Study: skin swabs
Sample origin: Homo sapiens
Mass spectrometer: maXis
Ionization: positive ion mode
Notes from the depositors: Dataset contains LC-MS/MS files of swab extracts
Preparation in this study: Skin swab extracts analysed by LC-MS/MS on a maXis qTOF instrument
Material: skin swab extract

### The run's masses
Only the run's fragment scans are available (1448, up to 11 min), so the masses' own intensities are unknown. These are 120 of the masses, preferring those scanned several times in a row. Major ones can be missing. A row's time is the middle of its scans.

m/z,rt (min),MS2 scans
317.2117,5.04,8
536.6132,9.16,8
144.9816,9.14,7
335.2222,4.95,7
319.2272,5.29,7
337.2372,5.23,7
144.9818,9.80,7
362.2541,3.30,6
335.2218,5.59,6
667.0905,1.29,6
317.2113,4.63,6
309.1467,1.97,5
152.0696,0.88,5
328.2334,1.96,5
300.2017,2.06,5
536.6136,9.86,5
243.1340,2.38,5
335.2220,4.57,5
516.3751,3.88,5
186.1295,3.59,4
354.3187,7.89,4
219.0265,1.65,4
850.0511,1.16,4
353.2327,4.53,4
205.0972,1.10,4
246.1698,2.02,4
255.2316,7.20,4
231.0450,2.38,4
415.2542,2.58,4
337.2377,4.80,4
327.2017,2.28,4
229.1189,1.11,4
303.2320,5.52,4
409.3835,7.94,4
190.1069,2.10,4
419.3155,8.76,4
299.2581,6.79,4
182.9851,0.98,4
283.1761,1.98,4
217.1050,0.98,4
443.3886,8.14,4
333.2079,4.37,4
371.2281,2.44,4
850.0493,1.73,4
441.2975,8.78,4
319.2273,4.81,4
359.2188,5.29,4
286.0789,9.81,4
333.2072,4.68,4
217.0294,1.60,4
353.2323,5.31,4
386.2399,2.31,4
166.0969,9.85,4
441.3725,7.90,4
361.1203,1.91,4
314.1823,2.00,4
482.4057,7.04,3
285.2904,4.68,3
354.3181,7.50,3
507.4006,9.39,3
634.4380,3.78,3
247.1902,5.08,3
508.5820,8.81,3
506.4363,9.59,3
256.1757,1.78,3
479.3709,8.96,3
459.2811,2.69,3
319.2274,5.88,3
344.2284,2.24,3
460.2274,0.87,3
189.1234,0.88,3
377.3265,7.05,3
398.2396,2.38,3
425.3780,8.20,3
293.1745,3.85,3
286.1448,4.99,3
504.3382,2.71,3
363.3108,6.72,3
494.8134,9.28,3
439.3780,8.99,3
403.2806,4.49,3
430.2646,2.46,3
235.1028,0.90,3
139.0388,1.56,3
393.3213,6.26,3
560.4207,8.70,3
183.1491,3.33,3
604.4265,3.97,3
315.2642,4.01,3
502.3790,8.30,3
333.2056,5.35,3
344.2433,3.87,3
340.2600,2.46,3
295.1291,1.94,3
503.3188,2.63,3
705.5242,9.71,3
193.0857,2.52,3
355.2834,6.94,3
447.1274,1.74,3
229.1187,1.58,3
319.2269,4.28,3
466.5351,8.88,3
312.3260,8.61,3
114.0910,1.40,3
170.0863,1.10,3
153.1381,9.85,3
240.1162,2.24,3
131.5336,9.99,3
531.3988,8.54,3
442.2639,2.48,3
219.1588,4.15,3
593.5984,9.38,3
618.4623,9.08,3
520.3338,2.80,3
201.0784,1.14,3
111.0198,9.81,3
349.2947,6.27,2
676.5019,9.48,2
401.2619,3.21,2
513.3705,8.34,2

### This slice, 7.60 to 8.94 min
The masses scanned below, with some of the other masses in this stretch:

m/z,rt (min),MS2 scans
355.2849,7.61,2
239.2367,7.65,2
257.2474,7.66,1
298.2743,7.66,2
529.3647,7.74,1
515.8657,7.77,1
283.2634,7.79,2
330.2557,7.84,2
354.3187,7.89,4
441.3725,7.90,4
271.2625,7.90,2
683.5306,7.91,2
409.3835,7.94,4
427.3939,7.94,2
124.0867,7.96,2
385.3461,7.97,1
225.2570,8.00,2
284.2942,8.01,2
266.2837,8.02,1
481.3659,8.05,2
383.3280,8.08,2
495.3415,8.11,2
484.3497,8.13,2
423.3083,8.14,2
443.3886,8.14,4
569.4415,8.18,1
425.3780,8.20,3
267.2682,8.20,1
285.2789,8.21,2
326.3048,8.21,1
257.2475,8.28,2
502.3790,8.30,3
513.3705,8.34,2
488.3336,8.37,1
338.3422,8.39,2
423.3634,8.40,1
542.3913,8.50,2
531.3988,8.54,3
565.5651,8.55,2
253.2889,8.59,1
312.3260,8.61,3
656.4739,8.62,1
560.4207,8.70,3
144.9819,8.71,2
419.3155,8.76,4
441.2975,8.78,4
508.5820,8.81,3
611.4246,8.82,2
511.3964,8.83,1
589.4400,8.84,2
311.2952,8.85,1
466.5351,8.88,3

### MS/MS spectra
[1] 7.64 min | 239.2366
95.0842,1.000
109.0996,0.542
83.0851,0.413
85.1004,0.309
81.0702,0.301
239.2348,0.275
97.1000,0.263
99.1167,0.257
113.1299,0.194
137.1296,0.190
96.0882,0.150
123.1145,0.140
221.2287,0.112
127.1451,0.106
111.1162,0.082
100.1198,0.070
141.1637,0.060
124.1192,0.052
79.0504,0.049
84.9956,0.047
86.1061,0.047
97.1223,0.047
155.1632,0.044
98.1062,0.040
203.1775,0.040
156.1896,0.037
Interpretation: Composition C16H31O+; not identified further. Class: Fatty Acyls.
Peak formulas, by exact mass:
81.0702 C6H9+
83.0851 C6H11+
85.1004 C6H13+
95.0842 C7H11+
97.1000 C7H13+
99.1167 C7H15+
109.0996 C8H13+
111.1162 C8H15+
141.1637 C10H21+
221.2287 C16H29+
239.2348 C16H31O+ precursor

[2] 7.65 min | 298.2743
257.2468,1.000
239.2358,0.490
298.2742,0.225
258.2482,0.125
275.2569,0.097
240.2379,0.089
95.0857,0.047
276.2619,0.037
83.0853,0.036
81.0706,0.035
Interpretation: Composition C18H36NO2+; not identified further.
Peak formulas, by exact mass:
95.0857 C7H11+
239.2358 C16H31O+
257.2468 C16H33O2+
298.2742 C18H36NO2+ precursor

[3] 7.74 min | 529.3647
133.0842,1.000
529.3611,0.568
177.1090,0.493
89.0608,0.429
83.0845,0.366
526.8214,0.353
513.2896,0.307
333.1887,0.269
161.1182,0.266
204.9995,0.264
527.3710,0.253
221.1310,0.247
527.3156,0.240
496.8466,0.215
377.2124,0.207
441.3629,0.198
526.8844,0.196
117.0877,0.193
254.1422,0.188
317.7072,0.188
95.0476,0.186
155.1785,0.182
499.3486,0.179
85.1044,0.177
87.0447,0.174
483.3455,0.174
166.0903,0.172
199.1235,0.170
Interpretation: Small ions: 155.1785 C11H23+, 89.0608 C4H9O2+, 87.0447 C4H7O2+, 83.0845 C6H11+.

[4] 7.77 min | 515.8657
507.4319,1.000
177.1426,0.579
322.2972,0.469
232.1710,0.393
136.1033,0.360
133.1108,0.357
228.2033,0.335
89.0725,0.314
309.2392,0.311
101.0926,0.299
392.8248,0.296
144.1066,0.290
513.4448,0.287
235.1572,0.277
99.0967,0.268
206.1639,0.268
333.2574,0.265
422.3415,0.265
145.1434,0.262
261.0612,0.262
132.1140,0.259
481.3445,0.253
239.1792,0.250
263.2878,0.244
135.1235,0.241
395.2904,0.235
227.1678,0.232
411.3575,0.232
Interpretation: Small ions: 145.1434 C6H17N4+, 132.1140 C5H14N3O+, 89.0725 C3H9N2O+.

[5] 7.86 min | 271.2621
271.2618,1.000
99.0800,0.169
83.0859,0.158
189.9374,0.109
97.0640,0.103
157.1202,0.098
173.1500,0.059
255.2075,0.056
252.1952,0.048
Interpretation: Tentative composition C17H35O2+.
Peak formulas, by exact mass:
83.0859 C6H11+
97.0640 C6H9O+
99.0800 C6H11O+
157.1202 C9H17O2+
271.2618 C17H35O2+ precursor

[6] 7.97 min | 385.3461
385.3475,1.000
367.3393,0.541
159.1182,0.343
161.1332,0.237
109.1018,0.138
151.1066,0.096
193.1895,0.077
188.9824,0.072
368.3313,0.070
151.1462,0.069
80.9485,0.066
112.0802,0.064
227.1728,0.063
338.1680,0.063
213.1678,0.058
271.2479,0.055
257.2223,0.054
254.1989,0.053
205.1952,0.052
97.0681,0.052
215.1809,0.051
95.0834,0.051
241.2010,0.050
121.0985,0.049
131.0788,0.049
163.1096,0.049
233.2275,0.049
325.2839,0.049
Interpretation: Composition C27H45O+; not identified further. Class: Steroids and steroid derivatives.
Peak formulas, by exact mass:
109.1018 C8H13+
151.1462 C11H19+
159.1182 C12H15+
161.1332 C12H17+
163.1096 C11H15O+
205.1952 C15H25+
215.1809 C16H23+
233.2275 C17H29+
367.3393 C27H43+
385.3475 C27H45O+ precursor

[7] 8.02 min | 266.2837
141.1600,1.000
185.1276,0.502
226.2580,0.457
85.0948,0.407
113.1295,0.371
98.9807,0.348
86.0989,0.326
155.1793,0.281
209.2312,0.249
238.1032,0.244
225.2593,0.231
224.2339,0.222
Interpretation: Tentative composition C18H36N+. Another ion of the same compound would help confirm this. Some main peaks are unassigned, so the spectrum may be mixed.

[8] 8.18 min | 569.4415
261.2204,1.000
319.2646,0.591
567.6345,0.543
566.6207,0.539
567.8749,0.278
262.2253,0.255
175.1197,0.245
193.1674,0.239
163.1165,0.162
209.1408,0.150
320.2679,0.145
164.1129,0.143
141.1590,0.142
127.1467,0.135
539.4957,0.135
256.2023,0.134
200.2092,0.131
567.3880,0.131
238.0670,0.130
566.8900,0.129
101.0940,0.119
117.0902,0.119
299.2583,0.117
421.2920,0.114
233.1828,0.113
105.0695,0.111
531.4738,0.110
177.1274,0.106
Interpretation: Small ions: 127.1467 C9H19+.

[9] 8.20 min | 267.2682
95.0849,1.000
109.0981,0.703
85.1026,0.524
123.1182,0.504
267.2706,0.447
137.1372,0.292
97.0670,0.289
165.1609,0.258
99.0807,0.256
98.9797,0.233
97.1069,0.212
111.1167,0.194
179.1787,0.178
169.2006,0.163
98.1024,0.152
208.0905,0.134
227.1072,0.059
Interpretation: C18H35O+; most likely C18H34O as [M+H]+. No structure assigned.
Peak formulas, by exact mass:
85.1026 C6H13+
95.0849 C7H11+
99.0807 C6H11O+
111.1167 C8H15+
123.1182 C9H15+
179.1787 C13H23+
267.2706 C18H35O+ precursor

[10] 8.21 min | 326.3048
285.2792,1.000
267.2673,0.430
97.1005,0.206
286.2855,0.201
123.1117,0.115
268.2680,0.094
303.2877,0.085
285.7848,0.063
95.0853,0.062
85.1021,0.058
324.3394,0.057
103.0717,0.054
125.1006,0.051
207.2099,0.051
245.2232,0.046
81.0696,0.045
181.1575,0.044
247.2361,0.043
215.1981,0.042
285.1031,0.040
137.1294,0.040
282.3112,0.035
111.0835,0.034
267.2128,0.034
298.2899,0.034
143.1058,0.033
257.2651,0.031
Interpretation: Composition C20H40NO2+; not identified further.
Peak formulas, by exact mass:
81.0696 C6H9+
85.1021 C6H13+
95.0853 C7H11+
97.1005 C7H13+
181.1575 C12H21O+
207.2099 C15H27+
215.1981 C13H27O2+
245.2232 C18H29+
267.2673 C18H35O+
285.2792 C18H37O2+

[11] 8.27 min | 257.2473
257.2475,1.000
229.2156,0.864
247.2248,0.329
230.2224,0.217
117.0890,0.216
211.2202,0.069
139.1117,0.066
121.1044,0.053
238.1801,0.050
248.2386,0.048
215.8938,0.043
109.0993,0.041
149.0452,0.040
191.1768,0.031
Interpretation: [M+H]+ of C16H32O2; a weak lead is Ethyl myristate, CCCCCCCCCCCCCC(=O)OCC or something close to it. Class: Fatty Acyls.
Peak formulas, by exact mass:
109.0993 C8H13+
117.0890 C6H13O2+
139.1117 C9H15O+
229.2156 C14H29O2+
257.2475 C16H33O2+ precursor

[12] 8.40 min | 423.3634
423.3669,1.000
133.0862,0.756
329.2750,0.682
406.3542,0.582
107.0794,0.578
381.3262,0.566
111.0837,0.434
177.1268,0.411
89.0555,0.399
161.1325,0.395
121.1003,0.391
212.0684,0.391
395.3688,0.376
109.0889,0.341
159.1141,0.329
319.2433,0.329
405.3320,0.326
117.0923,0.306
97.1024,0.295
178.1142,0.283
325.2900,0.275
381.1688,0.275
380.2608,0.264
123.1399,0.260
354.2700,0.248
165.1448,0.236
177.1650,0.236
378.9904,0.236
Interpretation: Mass differences fit CO to 395.3688. Small ions: 97.1024 C7H13+.

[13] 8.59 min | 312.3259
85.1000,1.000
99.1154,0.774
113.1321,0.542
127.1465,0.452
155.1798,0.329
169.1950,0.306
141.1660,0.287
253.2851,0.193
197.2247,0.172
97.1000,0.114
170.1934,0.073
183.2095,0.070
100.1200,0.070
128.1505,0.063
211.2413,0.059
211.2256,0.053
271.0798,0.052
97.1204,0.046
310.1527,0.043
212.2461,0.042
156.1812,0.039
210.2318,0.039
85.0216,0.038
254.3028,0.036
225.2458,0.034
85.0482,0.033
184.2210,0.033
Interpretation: Composition C20H42NO+; not identified further.
Peak formulas, by exact mass:
85.1000 C6H13+
97.1000 C7H13+
99.1154 C7H15+
113.1321 C8H17+
127.1465 C9H19+
155.1798 C11H23+
169.1950 C12H25+
183.2095 C13H27+
197.2247 C14H29+
211.2413 C15H31+

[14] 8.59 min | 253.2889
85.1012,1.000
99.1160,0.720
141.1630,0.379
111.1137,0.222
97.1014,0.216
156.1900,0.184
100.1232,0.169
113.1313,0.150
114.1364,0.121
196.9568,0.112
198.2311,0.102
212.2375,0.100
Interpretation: Composition C18H37+; not identified further.
Peak formulas, by exact mass:
85.1012 C6H13+
97.1014 C7H13+
99.1160 C7H15+
113.1313 C8H17+
141.1630 C10H21+

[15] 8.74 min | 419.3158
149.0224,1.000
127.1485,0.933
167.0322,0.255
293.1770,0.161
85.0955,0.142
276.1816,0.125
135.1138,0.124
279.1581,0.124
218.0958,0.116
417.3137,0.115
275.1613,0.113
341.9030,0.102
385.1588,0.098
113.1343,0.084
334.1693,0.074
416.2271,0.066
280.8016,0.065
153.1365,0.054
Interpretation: [M+H]+ of C26H42O4; a weak lead is Diisononyl phthalate, CC(C)CCCCCCOC(=O)c1ccccc1C(=O)OCCCCCCC(C)C or something close to it. Class: Benzene and substituted derivatives.
Peak formulas, by exact mass:
127.1485 C9H19+
149.0224 C8H5O3+
167.0322 C8H7O4+
275.1613 C17H23O3+
279.1581 C16H23O4+
293.1770 C17H25O4+
Ranked candidates for C26H42O4 [M+H]+:
Diisononyl phthalate, CC(C)CCCCCCOC(=O)c1ccccc1C(=O)OCCCCCCC(C)C: 0.40
Bis(3,5,5-trimethylhexyl) phthalate, CC(CCOC(=O)c1ccccc1C(=O)OCCC(C)CC(C)(C)C)CC(C)(C)C: 0.10
Dinonyl phthalate, CCCCCCCCCOC(=O)c1ccccc1C(=O)OCCCCCCCCC: 0.07
bis(2,3-dimethylheptan-2-yl) benzene-1,2-dicarboxylate, CCCCC(C)C(C)(C)OC(=O)c1ccccc1C(=O)OC(C)(C)C(C)CCCC: 0.05
Di(2,6-dimethyl-4-heptyl) phthalate, CC(C)CC(CC(C)C)OC(=O)c1ccccc1C(=O)OC(CC(C)C)CC(C)C: 0.04
something else: 0.34

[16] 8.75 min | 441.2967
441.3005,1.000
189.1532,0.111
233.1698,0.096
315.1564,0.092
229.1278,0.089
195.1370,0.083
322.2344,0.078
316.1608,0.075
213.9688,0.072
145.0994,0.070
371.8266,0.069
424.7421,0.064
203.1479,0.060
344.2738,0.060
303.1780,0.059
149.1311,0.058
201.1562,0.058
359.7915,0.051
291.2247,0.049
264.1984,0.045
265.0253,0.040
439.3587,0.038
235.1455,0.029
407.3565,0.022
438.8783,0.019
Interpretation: Elutes with scan 15, and together they fit one molecule, C26H42O4, as [M+H]+ there and [M+Na]+ here. The ion is then C26H42NaO4+.

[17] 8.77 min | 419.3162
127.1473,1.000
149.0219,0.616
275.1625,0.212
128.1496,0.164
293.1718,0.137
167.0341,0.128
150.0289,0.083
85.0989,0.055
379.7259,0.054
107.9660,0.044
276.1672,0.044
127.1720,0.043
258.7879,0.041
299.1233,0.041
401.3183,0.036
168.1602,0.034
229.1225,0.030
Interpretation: [M+H]+ of C26H42O4; a weak lead is Diisononyl phthalate, CC(C)CCCCCCOC(=O)c1ccccc1C(=O)OCCCCCCC(C)C or something close to it. Class: Benzene and substituted derivatives.
Peak formulas, by exact mass:
127.1473 C9H19+
149.0219 C8H5O3+
167.0341 C8H7O4+
275.1625 C17H23O3+
293.1718 C17H25O4+
Ranked candidates for C26H42O4 [M+H]+:
Diisononyl phthalate, CC(C)CCCCCCOC(=O)c1ccccc1C(=O)OCCCCCCC(C)C: 0.42
Bis(3,5,5-trimethylhexyl) phthalate, CC(CCOC(=O)c1ccccc1C(=O)OCCC(C)CC(C)(C)C)CC(C)(C)C: 0.10
Dinonyl phthalate, CCCCCCCCCOC(=O)c1ccccc1C(=O)OCCCCCCCCC: 0.07
bis(2,3-dimethylheptan-2-yl) benzene-1,2-dicarboxylate, CCCCC(C)C(C)(C)OC(=O)c1ccccc1C(=O)OC(C)(C)C(C)CCCC: 0.05
Di(2,6-dimethyl-4-heptyl) phthalate, CC(C)CC(CC(C)C)OC(=O)c1ccccc1C(=O)OC(CC(C)C)CC(C)C: 0.04
something else: 0.32

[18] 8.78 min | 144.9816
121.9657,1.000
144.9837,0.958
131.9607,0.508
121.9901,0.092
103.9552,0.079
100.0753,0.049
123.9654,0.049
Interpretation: Likely inorganic or metal-containing ion.

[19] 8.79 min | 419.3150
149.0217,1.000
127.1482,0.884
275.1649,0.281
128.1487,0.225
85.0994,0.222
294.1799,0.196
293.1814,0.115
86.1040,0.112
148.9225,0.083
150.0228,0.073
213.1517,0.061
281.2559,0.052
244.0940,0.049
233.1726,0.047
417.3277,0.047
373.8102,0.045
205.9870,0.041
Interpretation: [M+H]+ of C26H42O4; a weak lead is Diisononyl phthalate, CC(C)CCCCCCOC(=O)c1ccccc1C(=O)OCCCCCCC(C)C or something close to it. Class: Benzene and substituted derivatives.
Peak formulas, by exact mass:
85.0994 C6H13+
127.1482 C9H19+
149.0217 C8H5O3+
233.1726 C12H25O4+
275.1649 C17H23O3+
Ranked candidates for C26H42O4 [M+H]+:
Diisononyl phthalate, CC(C)CCCCCCOC(=O)c1ccccc1C(=O)OCCCCCCC(C)C: 0.41
Bis(3,5,5-trimethylhexyl) phthalate, CC(CCOC(=O)c1ccccc1C(=O)OCCC(C)CC(C)(C)C)CC(C)(C)C: 0.10
Dinonyl phthalate, CCCCCCCCCOC(=O)c1ccccc1C(=O)OCCCCCCCCC: 0.07
bis(2,3-dimethylheptan-2-yl) benzene-1,2-dicarboxylate, CCCCC(C)C(C)(C)OC(=O)c1ccccc1C(=O)OC(C)(C)C(C)CCCC: 0.05
Di(2,6-dimethyl-4-heptyl) phthalate, CC(C)CC(CC(C)C)OC(=O)c1ccccc1C(=O)OC(CC(C)C)CC(C)C: 0.04
something else: 0.33

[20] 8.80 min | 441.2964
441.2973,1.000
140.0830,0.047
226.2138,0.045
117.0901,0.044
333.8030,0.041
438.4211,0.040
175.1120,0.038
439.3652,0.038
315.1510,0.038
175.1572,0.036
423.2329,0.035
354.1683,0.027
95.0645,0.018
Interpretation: Comes out with scan 15, and the two masses fit one molecule, C26H42O4, as [M+H]+ there and [M+Na]+ here. That would make the ion C26H42NaO4+.

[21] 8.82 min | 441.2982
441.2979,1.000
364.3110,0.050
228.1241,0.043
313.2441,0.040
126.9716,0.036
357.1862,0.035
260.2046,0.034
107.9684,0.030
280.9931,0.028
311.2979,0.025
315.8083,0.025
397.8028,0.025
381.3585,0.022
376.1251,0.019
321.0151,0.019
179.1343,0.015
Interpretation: Appears at about the same time as scan 15, and the two masses fit one molecule, C26H42O4, as [M+H]+ there and [M+Na]+ here. So this ion is probably C26H42NaO4+.

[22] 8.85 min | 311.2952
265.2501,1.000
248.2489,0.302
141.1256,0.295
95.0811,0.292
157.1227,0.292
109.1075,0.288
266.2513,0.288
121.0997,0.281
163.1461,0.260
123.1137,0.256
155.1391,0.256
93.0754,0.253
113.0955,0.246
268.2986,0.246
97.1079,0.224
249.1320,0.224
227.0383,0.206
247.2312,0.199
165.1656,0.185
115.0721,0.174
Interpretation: Tentative formulas, best first: C20H39O2+, score 0.38.

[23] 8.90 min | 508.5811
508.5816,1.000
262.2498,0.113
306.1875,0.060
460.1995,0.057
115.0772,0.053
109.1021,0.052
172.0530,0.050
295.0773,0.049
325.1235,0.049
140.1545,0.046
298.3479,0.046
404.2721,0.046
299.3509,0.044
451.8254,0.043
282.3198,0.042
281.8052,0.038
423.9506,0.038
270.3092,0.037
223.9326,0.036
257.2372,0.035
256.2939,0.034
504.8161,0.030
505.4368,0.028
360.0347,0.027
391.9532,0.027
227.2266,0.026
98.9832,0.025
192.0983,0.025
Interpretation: Tentative composition C35H74N+.

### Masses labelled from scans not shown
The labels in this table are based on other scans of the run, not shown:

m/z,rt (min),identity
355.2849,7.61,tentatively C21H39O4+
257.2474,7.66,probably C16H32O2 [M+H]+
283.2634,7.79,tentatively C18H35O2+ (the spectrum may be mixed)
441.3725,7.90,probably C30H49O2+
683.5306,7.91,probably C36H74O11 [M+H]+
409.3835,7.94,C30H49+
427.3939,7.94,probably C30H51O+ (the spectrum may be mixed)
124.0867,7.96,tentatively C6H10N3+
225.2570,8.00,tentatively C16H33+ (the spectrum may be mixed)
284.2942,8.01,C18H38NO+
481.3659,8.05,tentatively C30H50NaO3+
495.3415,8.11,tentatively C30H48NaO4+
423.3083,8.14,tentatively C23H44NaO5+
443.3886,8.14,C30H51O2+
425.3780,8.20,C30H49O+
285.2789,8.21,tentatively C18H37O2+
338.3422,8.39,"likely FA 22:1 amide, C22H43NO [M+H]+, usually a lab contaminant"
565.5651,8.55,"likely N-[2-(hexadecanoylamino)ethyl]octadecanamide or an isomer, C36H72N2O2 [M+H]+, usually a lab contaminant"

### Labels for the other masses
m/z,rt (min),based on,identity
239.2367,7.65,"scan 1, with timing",probably [M+H-H2O]+ of the molecule that gives 257.2474 (C16H32O2)
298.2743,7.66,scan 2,C18H36NO2+
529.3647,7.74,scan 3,unknown
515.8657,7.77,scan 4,unknown
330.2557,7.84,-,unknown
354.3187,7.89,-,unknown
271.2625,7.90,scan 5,tentatively C17H35O2+
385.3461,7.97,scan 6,C27H45O+
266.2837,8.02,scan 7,tentatively C18H36N+ (the spectrum may be mixed)
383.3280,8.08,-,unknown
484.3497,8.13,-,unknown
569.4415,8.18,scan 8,unknown
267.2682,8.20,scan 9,probably C18H34O [M+H]+
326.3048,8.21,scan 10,C20H40NO2+
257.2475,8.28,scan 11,"tentatively Ethyl myristate or an isomer, C16H32O2 [M+H]+"
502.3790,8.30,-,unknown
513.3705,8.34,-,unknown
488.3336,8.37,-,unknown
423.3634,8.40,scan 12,unknown
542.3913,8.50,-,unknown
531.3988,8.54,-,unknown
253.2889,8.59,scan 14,C18H37+
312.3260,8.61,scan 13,C20H42NO+
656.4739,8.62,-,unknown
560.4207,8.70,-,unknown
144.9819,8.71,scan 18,probably an inorganic or metal-containing ion
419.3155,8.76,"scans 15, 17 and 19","tentatively Diisononyl phthalate or an isomer, C26H42O4 [M+H]+, usually a lab contaminant"
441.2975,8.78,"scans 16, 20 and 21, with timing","probably [M+Na]+ of the molecule that gives 419.3155 (tentatively Diisononyl phthalate or an isomer), usually a lab contaminant"
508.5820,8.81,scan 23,tentatively C35H74N+
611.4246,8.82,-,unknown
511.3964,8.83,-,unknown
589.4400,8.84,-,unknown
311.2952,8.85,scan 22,unknown
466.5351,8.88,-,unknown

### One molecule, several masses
- At 7.66 min, 2 masses probably come from one molecule, C16H32O2: 257.2474 [M+H]+ and 239.2367 [M+H-H2O]+.
- At 8.76 min, 2 masses probably come from one molecule, tentatively Diisononyl phthalate or an isomer (C26H42O4), usually a lab contaminant: 419.3155 [M+H]+ and 441.2975 [M+Na]+.